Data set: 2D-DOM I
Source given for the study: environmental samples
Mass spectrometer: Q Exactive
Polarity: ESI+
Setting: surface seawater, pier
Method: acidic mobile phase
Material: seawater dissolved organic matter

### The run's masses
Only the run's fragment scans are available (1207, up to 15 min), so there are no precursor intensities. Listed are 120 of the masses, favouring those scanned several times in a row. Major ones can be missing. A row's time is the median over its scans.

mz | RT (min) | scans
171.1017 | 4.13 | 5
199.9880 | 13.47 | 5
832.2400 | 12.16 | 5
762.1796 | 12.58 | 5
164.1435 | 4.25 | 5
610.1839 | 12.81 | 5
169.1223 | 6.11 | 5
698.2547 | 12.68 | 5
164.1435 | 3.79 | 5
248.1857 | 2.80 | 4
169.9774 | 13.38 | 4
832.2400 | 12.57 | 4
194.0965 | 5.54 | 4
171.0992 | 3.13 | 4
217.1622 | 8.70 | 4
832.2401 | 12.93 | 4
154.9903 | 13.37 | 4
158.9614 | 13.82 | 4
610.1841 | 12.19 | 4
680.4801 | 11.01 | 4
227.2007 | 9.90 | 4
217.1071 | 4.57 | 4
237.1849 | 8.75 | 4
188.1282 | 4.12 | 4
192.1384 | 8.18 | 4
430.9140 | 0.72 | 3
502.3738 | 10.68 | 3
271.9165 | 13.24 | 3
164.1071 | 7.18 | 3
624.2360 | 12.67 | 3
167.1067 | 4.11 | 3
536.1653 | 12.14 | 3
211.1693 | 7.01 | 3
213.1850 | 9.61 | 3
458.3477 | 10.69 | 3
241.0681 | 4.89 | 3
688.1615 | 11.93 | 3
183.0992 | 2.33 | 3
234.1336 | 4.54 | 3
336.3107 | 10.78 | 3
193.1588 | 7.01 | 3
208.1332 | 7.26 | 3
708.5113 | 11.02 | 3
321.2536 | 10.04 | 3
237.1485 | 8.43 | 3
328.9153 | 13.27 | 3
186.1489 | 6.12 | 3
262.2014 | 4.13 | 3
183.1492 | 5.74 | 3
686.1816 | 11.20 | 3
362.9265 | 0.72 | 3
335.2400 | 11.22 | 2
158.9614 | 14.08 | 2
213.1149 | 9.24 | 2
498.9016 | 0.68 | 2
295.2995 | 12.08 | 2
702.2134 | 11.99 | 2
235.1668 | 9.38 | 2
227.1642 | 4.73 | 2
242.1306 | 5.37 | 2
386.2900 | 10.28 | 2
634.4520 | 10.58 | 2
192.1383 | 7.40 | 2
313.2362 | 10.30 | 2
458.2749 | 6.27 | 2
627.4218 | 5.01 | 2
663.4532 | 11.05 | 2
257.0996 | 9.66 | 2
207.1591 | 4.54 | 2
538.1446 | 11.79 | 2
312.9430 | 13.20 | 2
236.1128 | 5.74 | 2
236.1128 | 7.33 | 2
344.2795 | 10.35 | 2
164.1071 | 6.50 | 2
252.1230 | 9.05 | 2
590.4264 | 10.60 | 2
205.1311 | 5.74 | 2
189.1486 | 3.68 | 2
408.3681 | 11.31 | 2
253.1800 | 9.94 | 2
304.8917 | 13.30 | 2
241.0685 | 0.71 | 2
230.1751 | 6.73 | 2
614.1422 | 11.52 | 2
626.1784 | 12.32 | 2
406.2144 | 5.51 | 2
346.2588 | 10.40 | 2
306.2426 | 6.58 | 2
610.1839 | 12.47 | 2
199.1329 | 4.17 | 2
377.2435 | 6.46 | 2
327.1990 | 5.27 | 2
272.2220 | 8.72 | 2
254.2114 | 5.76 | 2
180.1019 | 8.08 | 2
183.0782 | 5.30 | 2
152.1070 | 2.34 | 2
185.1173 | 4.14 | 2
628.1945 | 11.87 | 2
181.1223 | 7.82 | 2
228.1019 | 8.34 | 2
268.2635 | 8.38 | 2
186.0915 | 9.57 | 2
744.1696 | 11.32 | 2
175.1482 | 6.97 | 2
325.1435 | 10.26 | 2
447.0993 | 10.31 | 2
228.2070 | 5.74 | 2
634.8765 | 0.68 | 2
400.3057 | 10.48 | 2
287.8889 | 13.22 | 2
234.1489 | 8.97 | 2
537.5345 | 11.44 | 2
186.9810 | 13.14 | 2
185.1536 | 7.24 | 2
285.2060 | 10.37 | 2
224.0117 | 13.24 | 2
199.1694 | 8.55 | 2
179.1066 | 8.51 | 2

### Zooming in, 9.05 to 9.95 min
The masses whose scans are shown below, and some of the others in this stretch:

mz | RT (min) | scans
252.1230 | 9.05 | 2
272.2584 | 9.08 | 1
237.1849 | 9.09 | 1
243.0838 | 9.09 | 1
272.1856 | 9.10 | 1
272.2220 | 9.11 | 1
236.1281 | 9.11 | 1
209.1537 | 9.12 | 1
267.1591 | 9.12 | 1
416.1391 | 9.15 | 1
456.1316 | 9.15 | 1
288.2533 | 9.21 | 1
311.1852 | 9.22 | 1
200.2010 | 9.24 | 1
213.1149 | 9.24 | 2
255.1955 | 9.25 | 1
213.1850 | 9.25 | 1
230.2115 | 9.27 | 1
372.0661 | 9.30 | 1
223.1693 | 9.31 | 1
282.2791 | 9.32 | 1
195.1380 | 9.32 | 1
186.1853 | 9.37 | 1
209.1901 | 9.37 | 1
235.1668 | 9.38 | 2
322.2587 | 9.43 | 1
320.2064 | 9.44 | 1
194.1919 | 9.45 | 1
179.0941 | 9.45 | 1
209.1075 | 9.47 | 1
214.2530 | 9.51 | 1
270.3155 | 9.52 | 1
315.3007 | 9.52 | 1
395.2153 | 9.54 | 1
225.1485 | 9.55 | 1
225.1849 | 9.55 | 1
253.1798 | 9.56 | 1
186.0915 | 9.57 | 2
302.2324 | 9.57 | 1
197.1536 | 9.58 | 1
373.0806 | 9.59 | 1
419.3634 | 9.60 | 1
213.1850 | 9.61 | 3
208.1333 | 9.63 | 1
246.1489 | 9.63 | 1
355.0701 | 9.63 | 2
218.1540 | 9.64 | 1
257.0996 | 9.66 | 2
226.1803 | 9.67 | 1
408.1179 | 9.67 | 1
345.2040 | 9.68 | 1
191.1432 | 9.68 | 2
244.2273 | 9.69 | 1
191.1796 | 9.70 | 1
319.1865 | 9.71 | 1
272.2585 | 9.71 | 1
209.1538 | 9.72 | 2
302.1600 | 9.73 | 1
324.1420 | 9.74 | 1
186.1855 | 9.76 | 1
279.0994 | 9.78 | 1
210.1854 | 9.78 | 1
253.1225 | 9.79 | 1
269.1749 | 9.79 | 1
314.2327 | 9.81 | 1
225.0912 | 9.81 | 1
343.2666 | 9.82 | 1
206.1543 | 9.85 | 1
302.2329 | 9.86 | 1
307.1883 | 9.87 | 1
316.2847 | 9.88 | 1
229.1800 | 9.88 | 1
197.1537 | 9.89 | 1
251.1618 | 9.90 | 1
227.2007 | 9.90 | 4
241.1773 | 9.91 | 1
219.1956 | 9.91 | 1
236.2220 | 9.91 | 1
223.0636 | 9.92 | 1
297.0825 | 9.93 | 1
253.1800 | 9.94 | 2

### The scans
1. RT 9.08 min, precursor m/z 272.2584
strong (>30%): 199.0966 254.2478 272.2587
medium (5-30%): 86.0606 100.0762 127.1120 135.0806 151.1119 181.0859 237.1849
Ion C16H34NO2+, likely [M+H]+ of C16H33NO2; structure open. Estimated probability 0.94.
Peaks:
- 86.0606 = C4H8NO+
- 100.0762 = C5H10NO+
- 127.1120 = C8H15O+
- 254.2478 = C16H32NO+
- 272.2587 = precursor

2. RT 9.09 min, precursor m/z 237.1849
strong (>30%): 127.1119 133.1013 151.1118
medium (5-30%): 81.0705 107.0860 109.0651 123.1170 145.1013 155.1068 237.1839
Composition C15H25O2+; not identified further. Estimated probability 1.00.
Peaks:
- 81.0705 = C6H9+
- 107.0860 = C8H11+
- 109.0651 = C7H9O+
- 123.1170 = C9H15+
- 127.1119 = C8H15O+
- 133.1013 = C10H13+
- 151.1118 = C10H15O+
- 155.1068 = C9H15O2+
- 237.1839 = precursor

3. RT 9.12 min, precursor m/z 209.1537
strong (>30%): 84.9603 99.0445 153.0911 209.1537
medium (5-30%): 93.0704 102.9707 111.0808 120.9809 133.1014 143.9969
Ion C13H21O2+, likely [M+H]+ of C13H20O2; structure open. Estimated probability 0.77.
Peaks:
- 93.0704 = C7H9+
- 99.0445 = C5H7O2+
- 111.0808 = C7H11O+
- 133.1014 = C10H13+
- 153.0911 = C9H13O2+
- 209.1537 = precursor
Structure candidates for C13H20O2 [M+H]+, most likely first:
- CC(=O)C=CC12OC1(C)CCCC2(C)C: 0.05
- CC(=O)C=CC1C(C)=CC(O)CC1(C)C: 0.05
- other: 0.90

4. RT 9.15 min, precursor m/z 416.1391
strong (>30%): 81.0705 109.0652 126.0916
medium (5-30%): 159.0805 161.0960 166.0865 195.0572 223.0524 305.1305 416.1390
Best ion formula, uncertain: C20H28Cl2NO4+. Estimated probability 0.62.
Peaks:
- 81.0705 = C6H9+
- 109.0652 = C7H9O+
- 126.0916 = C7H12NO+
- 159.0805 = C11H11O+
- 161.0960 = C11H13O+
- 166.0865 = C9H12NO2+
- 195.0572 = C11H12ClO+
- 223.0524 = C12H12ClO2+
- 305.1305 = C18H22ClO2+
- 416.1390 = precursor

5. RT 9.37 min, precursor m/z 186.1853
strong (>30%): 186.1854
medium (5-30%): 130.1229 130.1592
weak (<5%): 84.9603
Ion C11H24NO+, likely [M+H]+ of C11H23NO; structure open. Estimated probability 0.99. Class: Carboxylic acids and derivatives.
Peaks:
- 130.1229 = C7H16NO+
- 130.1592 = C8H20N+
- 186.1854 = precursor
Structure candidates for C11H23NO [M+H]+, most likely first:
- N,N-dibutylpropanamide, CCCCN(CCCC)C(=O)CC: 0.31
- other: 0.69

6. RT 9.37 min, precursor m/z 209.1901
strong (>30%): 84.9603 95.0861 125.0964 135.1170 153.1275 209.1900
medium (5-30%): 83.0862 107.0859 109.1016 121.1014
Composition C14H25O+; not identified further. Estimated probability 1.00.
Peaks:
- 83.0862 = C6H11+
- 95.0861 = C7H11+
- 107.0859 = C8H11+
- 109.1016 = C8H13+
- 121.1014 = C9H13+
- 125.0964 = C8H13O+
- 135.1170 = C10H15+
- 153.1275 = C10H17O+
- 209.1900 = precursor

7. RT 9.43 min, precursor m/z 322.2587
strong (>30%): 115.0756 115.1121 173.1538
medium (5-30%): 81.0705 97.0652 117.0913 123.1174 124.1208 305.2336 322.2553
Ion C16H36NO5+, likely [M+NH4]+ of C16H32O5; structure open. Estimated probability 0.96.
Peaks:
- 81.0705 = C6H9+
- 97.0652 = C6H9O+
- 115.0756 = C6H11O2+
- 115.1121 = C7H15O+
- 117.0913 = C6H13O2+
- 123.1174 = C9H15+
- 173.1538 = C10H21O2+
- 305.2336 = C16H33O5+

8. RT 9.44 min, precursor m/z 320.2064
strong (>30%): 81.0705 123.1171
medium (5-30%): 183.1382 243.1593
Composition C15H30NO6+; not identified further. Estimated probability 1.00.
Peaks:
- 81.0705 = C6H9+
- 123.1171 = C9H15+
- 183.1382 = C11H19O2+
- 243.1593 = C13H23O4+

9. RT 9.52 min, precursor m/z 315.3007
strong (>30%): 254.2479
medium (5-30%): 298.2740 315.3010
Ion C18H39N2O2+, likely [M+H]+ of C18H38N2O2; structure open. Estimated probability 0.99.
Peaks:
- 254.2479 = C16H32NO+
- 298.2740 = C18H36NO2+
- 315.3010 = precursor
Structure candidates for C18H38N2O2 [M+H]+, most likely first:
- N-[2-(2-hydroxyethylamino)ethyl]tetradecanamide, CCCCCCCCCCCCCC(=O)NCCNCCO: 0.18
- other: 0.82

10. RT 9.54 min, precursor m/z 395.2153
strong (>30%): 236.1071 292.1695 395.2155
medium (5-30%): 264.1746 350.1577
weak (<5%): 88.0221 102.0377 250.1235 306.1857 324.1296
Best ion formula, uncertain: C24H31N2OS+. Estimated probability 0.55.
Peaks:
- 88.0221 = C3H6NS+
- 236.1071 = C16H14NO+
- 250.1235 = C17H16NO+
- 264.1746 = C19H22N+
- 292.1695 = C20H22NO+
- 306.1857 = C21H24NO+
- 350.1577 = C22H24NOS+
- 395.2155 = precursor
Structure candidates for C24H30N2OS [M+H]+, most likely first:
- O=C(NCCSC1CCCCC1)c1ccc(CN2CCc3ccccc32)cc1: 0.15
- other: 0.85

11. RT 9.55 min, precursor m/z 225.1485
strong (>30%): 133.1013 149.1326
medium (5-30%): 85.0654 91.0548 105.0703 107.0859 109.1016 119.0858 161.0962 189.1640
Composition C13H21O3+; not identified further. Estimated probability 1.00.
Peaks:
- 85.0654 = C5H9O+
- 91.0548 = C7H7+
- 105.0703 = C8H9+
- 107.0859 = C8H11+
- 109.1016 = C8H13+
- 119.0858 = C9H11+
- 133.1013 = C10H13+
- 149.1326 = C11H17+
- 161.0962 = C11H13O+

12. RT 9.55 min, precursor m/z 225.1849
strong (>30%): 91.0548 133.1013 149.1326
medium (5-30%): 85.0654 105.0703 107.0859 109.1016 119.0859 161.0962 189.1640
Ion C14H25O2+, likely [M+H]+ of C14H24O2; structure open. Much of the strong signal is not assigned to this ion.

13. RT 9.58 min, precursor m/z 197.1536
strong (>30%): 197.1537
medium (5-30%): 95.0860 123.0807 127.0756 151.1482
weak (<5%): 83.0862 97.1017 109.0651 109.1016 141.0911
Ion C12H21O2+, likely [M+H]+ of C12H20O2; structure open. Estimated probability 0.99.
Peaks:
- 83.0862 = C6H11+
- 95.0860 = C7H11+
- 97.1017 = C7H13+
- 109.0651 = C7H9O+
- 109.1016 = C8H13+
- 123.0807 = C8H11O+
- 127.0756 = C7H11O2+
- 141.0911 = C8H13O2+
- 151.1482 = C11H19+
- 197.1537 = precursor
Structure candidates for C12H20O2 [M+H]+, most likely first:
- 3,4,5-Trimethyl-5-pentyl-5H-furan-2-one, CCCCCC1(C)OC(=O)C(C)=C1C: 0.09
- 2-hexyl-2,5-dimethylfuran-3-one, CCCCCCC1(C)OC(C)=CC1=O: 0.04
- 4-hexyl-5,5-dimethylfuran-2-one, CCCCCCC1=CC(=O)OC1(C)C: 0.03
- other: 0.84

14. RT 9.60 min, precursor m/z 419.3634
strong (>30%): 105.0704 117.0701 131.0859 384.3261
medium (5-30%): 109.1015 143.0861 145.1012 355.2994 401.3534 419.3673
Ion C26H47N2O2+, likely [M+H]+ of C26H46N2O2; structure open. Estimated probability 0.84.
Peaks:
- 105.0704 = C8H9+
- 109.1015 = C8H13+
- 117.0701 = C9H9+
- 131.0859 = C10H11+
- 143.0861 = C11H11+
- 145.1012 = C11H13+
- 355.2994 = C25H39O+
- 384.3261 = C26H42NO+
- 401.3534 = C26H45N2O+
- 419.3673 = precursor

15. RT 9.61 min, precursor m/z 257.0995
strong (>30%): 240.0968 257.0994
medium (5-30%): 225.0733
Ion C16H17OS+, likely [M+H]+ of C16H16OS; structure open. Estimated probability 0.88.
Peaks:
- 225.0733 = C15H13S+
- 240.0968 = C16H16S+•
- 257.0994 = precursor
Structure candidates for C16H16OS [M+H]+, most likely first:
- 3-ethyl-8-methyl-6H-benzo[c]thiochromene 5-oxide, CCc1ccc2c(c1)S(=O)Cc1cc(C)ccc1-2: 0.04
- 2,9,9-trimethylthioxanthene 10-oxide, Cc1ccc2c(c1)C(C)(C)c1ccccc1S2=O: 0.03
- CCc1ccc2c(c1)S(=O)c1cc(CC)ccc1-2 (in silico): 0.03
- other: 0.90

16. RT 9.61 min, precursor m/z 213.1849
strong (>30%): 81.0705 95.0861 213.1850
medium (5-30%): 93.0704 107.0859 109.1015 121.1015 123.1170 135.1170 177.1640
Ion C13H25O2+, likely [M+H]+ of C13H24O2; structure open. Estimated probability 0.91.
Peaks:
- 81.0705 = C6H9+
- 93.0704 = C7H9+
- 95.0861 = C7H11+
- 107.0859 = C8H11+
- 109.1015 = C8H13+
- 123.1170 = C9H15+
- 135.1170 = C10H15+
- 177.1640 = C13H21+
- 213.1850 = precursor

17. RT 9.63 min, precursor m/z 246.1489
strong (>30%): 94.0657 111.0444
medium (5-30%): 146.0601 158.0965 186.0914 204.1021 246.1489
Ion C15H20NO2+, likely [M+H]+ of C15H19NO2; structure open. Estimated probability 0.82.
Peaks:
- 94.0657 = C6H8N+
- 111.0444 = C6H7O2+
- 146.0601 = C9H8NO+
- 158.0965 = C11H12N+
- 186.0914 = C12H12NO+
- 204.1021 = C12H14NO2+
- 246.1489 = precursor

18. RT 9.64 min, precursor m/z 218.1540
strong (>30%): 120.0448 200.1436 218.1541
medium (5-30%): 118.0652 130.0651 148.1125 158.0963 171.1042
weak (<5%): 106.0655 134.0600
Ion C14H20NO+, likely [M+H]+ of C14H19NO; structure open. Estimated probability 0.74.
Peaks:
- 106.0655 = C7H8N+
- 118.0652 = C8H8N+
- 120.0448 = C7H6NO+
- 130.0651 = C9H8N+
- 134.0600 = C8H8NO+
- 148.1125 = C10H14N+
- 158.0963 = C11H12N+
- 200.1436 = C14H18N+
- 218.1541 = precursor

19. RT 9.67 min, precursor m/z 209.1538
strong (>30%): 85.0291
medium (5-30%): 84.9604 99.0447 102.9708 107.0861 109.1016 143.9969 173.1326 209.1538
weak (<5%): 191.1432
Composition C13H21O2+; not identified further. Estimated probability 1.00.
Peaks:
- 85.0291 = C4H5O2+
- 99.0447 = C5H7O2+
- 107.0861 = C8H11+
- 109.1016 = C8H13+
- 173.1326 = C13H17+
- 191.1432 = C13H19O+
- 209.1538 = precursor

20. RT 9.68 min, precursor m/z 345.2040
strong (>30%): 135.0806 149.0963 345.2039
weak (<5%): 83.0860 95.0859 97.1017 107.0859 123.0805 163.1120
Best ion formula, uncertain: C16H34KO5+. Another ion of the same compound would help confirm this. Estimated probability 0.65.
Peaks:
- 83.0860 = C6H11+
- 97.1017 = C7H13+
- 135.0806 = C9H11O+
- 149.0963 = C10H13O+
- 163.1120 = C11H15O+
- 345.2039 = precursor

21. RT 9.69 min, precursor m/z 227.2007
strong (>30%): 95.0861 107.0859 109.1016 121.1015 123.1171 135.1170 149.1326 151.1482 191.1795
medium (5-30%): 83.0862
Composition C14H27O2+; not identified further. Estimated probability 1.00.
Peaks:
- 83.0862 = C6H11+
- 95.0861 = C7H11+
- 107.0859 = C8H11+
- 109.1016 = C8H13+
- 121.1015 = C9H13+
- 123.1171 = C9H15+
- 149.1326 = C11H17+
- 151.1482 = C11H19+
- 191.1795 = C14H23+

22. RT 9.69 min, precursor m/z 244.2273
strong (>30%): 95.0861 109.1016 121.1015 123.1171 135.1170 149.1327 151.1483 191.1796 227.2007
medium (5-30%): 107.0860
Composition C14H30NO2+; not identified further. Estimated probability 1.00.
Peaks:
- 95.0861 = C7H11+
- 107.0860 = C8H11+
- 109.1016 = C8H13+
- 121.1015 = C9H13+
- 123.1171 = C9H15+
- 149.1327 = C11H17+
- 151.1483 = C11H19+
- 191.1796 = C14H23+
- 227.2007 = C14H27O2+

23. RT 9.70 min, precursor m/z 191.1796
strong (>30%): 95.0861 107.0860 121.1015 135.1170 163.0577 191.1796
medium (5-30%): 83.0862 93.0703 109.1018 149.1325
Composition C14H23+; not identified further. Estimated probability 1.00.
Peaks:
- 83.0862 = C6H11+
- 93.0703 = C7H9+
- 95.0861 = C7H11+
- 107.0860 = C8H11+
- 109.1018 = C8H13+
- 121.1015 = C9H13+
- 135.1170 = C10H15+
- 149.1325 = C11H17+
- 191.1796 = precursor

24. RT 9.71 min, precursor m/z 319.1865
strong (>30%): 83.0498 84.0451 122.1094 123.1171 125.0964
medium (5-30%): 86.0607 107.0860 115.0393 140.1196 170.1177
C14H27N2O6+ fits the precursor's mass; [M+H]+ of C14H26N2O6. Structure not assigned.
Peaks:
- 83.0498 = C5H7O+
- 84.0451 = C4H6NO+
- 86.0607 = C4H8NO+
- 107.0860 = C8H11+
- 115.0393 = C5H7O3+
- 123.1171 = C9H15+
- 125.0964 = C8H13O+
- 170.1177 = C9H16NO2+

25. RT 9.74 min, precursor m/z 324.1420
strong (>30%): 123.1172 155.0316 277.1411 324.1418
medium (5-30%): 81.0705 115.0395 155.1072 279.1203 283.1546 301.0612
Ion C14H23NNaO6+, likely [M+Na]+ of C14H23NO6; structure open. Estimated probability 0.94. Class: Fatty Acyls.
Peaks:
- 81.0705 = C6H9+
- 115.0395 = C5H7O3+
- 123.1172 = C9H15+
- 155.0316 = C5H8NaO4+
- 155.1072 = C9H15O2+
- 279.1203 = C13H20NaO5+
- 324.1418 = precursor

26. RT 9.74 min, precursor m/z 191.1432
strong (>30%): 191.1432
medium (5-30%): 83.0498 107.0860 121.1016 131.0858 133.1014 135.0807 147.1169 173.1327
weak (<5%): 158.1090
Composition C13H19O+; not identified further. Estimated probability 1.00.
Peaks:
- 83.0498 = C5H7O+
- 107.0860 = C8H11+
- 121.1016 = C9H13+
- 131.0858 = C10H11+
- 133.1014 = C10H13+
- 135.0807 = C9H11O+
- 147.1169 = C11H15+
- 158.1090 = C12H14+•
- 173.1327 = C13H17+
- 191.1432 = precursor

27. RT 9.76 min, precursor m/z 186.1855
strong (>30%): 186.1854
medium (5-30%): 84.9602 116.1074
Ion C11H24NO+, likely [M+H]+ of C11H23NO; structure open. Estimated probability 0.98.
Peaks:
- 116.1074 = C6H14NO+
- 186.1854 = precursor
Structure candidates for C11H23NO [M+H]+, most likely first:
- CCC(C)CNC(=O)C(C)C(C)C (in silico): 0.20
- 3-methyl-N-(2-methylbutyl)pentanamide, CCC(C)CNC(=O)CC(C)CC: 0.05
- N-[(2S)-2-methylbutyl]hexanamide, CCCCCC(=O)NCC(C)CC: 0.05
- N-pentylhexanamide, CCCCCNC(=O)CCCCC: 0.03
- other: 0.67

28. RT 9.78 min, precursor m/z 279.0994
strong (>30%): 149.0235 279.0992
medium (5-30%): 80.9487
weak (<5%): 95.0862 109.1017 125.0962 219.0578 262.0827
Low-mass fragments fit 95.0862 C7H11+. Formula candidates: C11H20O6P+, score 0.48.

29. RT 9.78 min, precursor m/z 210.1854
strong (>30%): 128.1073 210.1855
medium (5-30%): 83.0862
Ion C13H24NO+, likely [M+H]+ of C13H23NO; structure open. Estimated probability 0.97.
Peaks:
- 83.0862 = C6H11+
- 128.1073 = C7H14NO+
- 210.1855 = precursor
Structure candidates for C13H23NO [M+H]+, most likely first:
- N,N-dicyclohexylformamide, O=CN(C1CCCCC1)C1CCCCC1: 0.40
- N-cyclohexylcyclohexanecarboxamide, O=C(NC1CCCCC1)C1CCCCC1: 0.07
- other: 0.53

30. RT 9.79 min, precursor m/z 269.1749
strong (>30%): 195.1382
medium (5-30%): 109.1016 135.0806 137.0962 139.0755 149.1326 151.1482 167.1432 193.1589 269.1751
Ion C15H25O4+, likely [M+H]+ of C15H24O4; structure open. Estimated probability 0.91.
Peaks:
- 109.1016 = C8H13+
- 135.0806 = C9H11O+
- 137.0962 = C9H13O+
- 139.0755 = C8H11O2+
- 149.1326 = C11H17+
- 151.1482 = C11H19+
- 167.1432 = C11H19O+
- 193.1589 = C13H21O+
- 195.1382 = C12H19O2+
- 269.1751 = precursor

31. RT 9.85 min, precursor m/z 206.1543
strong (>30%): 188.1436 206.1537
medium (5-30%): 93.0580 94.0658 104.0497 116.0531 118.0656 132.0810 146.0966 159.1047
Ion C13H20NO+, likely [M+H]+ of C13H19NO; structure open. Estimated probability 0.97.
Peaks:
- 93.0580 = C6H7N+•
- 94.0658 = C6H8N+
- 104.0497 = C7H6N+
- 118.0656 = C8H8N+
- 132.0810 = C9H10N+
- 146.0966 = C10H12N+
- 188.1436 = C13H18N+
- 206.1537 = precursor

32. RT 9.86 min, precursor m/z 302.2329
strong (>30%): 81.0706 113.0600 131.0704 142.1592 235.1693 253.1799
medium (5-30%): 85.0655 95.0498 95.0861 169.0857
Composition C16H32NO4+; not identified further. This scan alone may not settle the call. Estimated probability 0.94.
Peaks:
- 81.0706 = C6H9+
- 85.0655 = C5H9O+
- 95.0498 = C6H7O+
- 95.0861 = C7H11+
- 113.0600 = C6H9O2+
- 131.0704 = C6H11O3+
- 235.1693 = C15H23O2+
- 253.1799 = C15H25O3+

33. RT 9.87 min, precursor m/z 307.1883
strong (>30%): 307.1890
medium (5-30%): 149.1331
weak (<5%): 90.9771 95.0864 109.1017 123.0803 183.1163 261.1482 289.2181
Ion C16H28NaO4+, likely [M+Na]+ of C16H28O4; structure open. Another ion of the same compound would help confirm this. Estimated probability 0.71.
Peaks:
- 95.0864 = C7H11+
- 109.1017 = C8H13+
- 123.0803 = C8H11O+
- 149.1331 = C11H17+
- 307.1890 = precursor

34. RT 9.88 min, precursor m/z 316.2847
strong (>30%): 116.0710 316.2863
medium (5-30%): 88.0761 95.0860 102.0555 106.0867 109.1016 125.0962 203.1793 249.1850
Composition C18H38NO3+; not identified further. Estimated probability 0.98.
Peaks:
- 95.0860 = C7H11+
- 109.1016 = C8H13+
- 125.0962 = C8H13O+
- 203.1793 = C15H23+
- 316.2863 = precursor

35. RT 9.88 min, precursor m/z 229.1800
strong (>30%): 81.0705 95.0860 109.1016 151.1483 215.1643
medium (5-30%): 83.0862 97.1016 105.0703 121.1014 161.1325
Composition C13H25O3+; not identified further. Estimated probability 1.00. Class: Fatty Acyls.
Peaks:
- 81.0705 = C6H9+
- 83.0862 = C6H11+
- 95.0860 = C7H11+
- 97.1016 = C7H13+
- 105.0703 = C8H9+
- 109.1016 = C8H13+
- 121.1014 = C9H13+
- 151.1483 = C11H19+
- 161.1325 = C12H17+
- 215.1643 = C12H23O3+

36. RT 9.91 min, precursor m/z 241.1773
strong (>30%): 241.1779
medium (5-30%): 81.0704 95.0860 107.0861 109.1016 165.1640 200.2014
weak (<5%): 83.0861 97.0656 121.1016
Ion C12H26NaO3+, likely [M+Na]+ of C12H26O3; structure open. Estimated probability 0.91. Class: Organooxygen compounds. Another ion of the same compound would help confirm this.
Peaks:
- 81.0704 = C6H9+
- 83.0861 = C6H11+
- 95.0860 = C7H11+
- 97.0656 = C6H9O+
- 107.0861 = C8H11+
- 109.1016 = C8H13+
- 121.1016 = C9H13+
- 165.1640 = C12H21+
- 241.1779 = precursor

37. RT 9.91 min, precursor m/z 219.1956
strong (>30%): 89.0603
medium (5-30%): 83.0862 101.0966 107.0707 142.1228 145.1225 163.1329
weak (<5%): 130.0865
Appears at about the same time as scan 36, and together they fit one molecule, C12H26O3, as [M+Na]+ there and [M+H]+ here. The ion is then C12H27O3+.
Peaks:
- 83.0862 = C6H11+
- 101.0966 = C6H13O+
- 107.0707 = C4H11O3+
- 145.1225 = C8H17O2+
- 163.1329 = C8H19O3+

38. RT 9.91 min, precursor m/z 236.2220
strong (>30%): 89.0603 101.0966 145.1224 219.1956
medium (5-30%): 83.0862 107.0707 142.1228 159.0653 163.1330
Elutes with scan 36, and together they fit one molecule, C12H26O3, as [M+Na]+ there and [M+NH4]+ here. [M+NH4]+ of C12H26O3, probably 1-[2-(2-butoxyethoxy)ethoxy]butane, CCCCOCCOCCOCCCC. Estimated probability 0.80.
Peaks:
- 83.0862 = C6H11+
- 101.0966 = C6H13O+ (piece *CCOCCCC)
- 107.0707 = C4H11O3+
- 163.1330 = C8H19O3+ (piece *OCCOCCOCCCC)
- 219.1956 = C12H27O3+
Structure candidates for C12H26O3 [M+NH4]+, most likely first:
- 1-[2-(2-butoxyethoxy)ethoxy]butane, CCCCOCCOCCOCCCC: 0.80
- other: 0.20

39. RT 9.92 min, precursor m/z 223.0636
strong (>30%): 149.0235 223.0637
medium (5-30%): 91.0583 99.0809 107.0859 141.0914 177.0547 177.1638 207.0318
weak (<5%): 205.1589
Low-mass fragments fit 141.0914 C8H13O2+, 107.0859 C8H11+, 99.0809 C6H11O+.

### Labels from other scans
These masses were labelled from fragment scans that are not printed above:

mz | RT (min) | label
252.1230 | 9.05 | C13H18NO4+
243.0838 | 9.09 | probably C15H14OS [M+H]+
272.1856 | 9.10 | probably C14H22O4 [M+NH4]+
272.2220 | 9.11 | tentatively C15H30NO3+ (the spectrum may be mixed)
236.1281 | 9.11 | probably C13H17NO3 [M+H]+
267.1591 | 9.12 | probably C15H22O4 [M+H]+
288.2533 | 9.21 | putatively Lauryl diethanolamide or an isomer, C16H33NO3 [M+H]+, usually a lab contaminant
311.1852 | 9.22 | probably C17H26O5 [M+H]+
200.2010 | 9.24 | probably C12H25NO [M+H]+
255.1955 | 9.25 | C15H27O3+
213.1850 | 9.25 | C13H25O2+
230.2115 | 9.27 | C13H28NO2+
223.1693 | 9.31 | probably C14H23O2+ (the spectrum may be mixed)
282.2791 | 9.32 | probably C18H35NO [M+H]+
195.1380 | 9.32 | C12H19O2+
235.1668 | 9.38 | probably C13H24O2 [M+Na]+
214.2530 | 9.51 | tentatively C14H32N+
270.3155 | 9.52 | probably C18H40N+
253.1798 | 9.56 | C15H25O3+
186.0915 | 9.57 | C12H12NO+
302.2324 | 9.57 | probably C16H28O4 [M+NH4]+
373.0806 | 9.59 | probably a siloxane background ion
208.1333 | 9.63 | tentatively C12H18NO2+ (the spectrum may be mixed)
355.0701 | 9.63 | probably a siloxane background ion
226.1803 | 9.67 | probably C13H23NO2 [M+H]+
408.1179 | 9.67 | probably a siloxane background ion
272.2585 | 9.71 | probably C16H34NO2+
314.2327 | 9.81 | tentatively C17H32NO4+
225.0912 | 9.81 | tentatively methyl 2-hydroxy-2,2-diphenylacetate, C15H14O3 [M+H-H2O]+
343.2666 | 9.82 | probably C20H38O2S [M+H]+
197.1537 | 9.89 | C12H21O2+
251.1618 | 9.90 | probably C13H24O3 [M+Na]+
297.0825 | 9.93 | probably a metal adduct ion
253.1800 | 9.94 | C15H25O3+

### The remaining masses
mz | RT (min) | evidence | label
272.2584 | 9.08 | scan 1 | probably C16H33NO2 [M+H]+
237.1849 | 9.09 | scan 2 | C15H25O2+
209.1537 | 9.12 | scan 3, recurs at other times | probably C13H20O2 [M+H]+ (perhaps background, or a peak's tail)
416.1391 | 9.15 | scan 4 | tentatively C20H28Cl2NO4+
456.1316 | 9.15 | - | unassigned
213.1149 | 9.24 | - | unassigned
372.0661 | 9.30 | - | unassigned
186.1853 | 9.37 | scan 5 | probably C11H23NO [M+H]+
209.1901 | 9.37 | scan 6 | C14H25O+
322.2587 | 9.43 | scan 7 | probably C16H32O5 [M+NH4]+
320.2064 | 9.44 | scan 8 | C15H30NO6+
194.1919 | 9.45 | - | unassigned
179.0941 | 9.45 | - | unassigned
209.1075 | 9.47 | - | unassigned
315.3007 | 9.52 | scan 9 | probably C18H38N2O2 [M+H]+
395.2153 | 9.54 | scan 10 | tentatively C24H31N2OS+
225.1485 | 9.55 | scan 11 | C13H21O3+
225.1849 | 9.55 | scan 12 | probably C14H24O2 [M+H]+ (the spectrum may be mixed)
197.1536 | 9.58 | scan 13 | probably C12H20O2 [M+H]+
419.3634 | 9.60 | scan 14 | probably C26H46N2O2 [M+H]+
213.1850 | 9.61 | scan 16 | probably C13H24O2 [M+H]+
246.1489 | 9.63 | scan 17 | probably C15H19NO2 [M+H]+
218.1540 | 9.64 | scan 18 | probably C14H19NO [M+H]+
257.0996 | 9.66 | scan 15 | probably C16H16OS [M+H]+
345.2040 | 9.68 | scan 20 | tentatively C16H34KO5+
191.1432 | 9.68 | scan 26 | C13H19O+
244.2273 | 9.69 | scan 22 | C14H30NO2+
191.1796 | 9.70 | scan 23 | C14H23+
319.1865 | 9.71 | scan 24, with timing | probably [M+NH4]+ of the molecule that gives 324.1420 (C14H23NO6)
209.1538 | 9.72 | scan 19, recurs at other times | C13H21O2+ (perhaps background, or a peak's tail)
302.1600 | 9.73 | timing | probably [M+H]+ of the molecule that gives 324.1420 (C14H23NO6)
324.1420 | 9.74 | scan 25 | probably C14H23NO6 [M+Na]+
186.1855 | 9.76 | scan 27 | probably C11H23NO [M+H]+
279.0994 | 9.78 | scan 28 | unassigned
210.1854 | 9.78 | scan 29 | probably C13H23NO [M+H]+
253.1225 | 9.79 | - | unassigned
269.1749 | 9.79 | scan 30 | probably C15H24O4 [M+H]+
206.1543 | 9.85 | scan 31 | probably C13H19NO [M+H]+
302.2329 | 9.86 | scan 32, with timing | probably [M+NH4]+ of the molecule that gives 307.1883 (C16H28O4)
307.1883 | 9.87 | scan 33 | probably C16H28O4 [M+Na]+
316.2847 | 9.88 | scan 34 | C18H38NO3+
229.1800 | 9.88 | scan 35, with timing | probably [M+H]+ of the molecule that gives 251.1618 (C13H24O3)
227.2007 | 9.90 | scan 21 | C14H27O2+
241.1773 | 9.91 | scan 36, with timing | probably [M+Na]+ of the molecule that gives 236.2220 (likely 1-[2-(2-butoxyethoxy)ethoxy]butane), usually a lab contaminant
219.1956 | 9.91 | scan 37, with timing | probably [M+H]+ of the molecule that gives 236.2220 (likely 1-[2-(2-butoxyethoxy)ethoxy]butane), usually a lab contaminant
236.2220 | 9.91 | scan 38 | likely 1-[2-(2-butoxyethoxy)ethoxy]butane, C12H26O3 [M+NH4]+, usually a lab contaminant
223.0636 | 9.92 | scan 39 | unassigned

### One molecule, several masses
- At 9.74 min, 3 masses probably come from one molecule, C14H23NO6: 324.1420 [M+Na]+, 302.1600 [M+H]+ and 319.1865 [M+NH4]+.
- At 9.87 min, 2 masses probably come from one molecule, C16H28O4: 307.1883 [M+Na]+ and 302.2329 [M+NH4]+.
- At 9.90 min, 2 masses probably come from one molecule, C13H24O3: 251.1618 [M+Na]+ and 229.1800 [M+H]+.
- At 9.91 min, 3 masses probably come from one molecule, likely 1-[2-(2-butoxyethoxy)ethoxy]butane (C12H26O3), usually a lab contaminant: 236.2220 [M+NH4]+, 219.1956 [M+H]+ and 241.1773 [M+Na]+.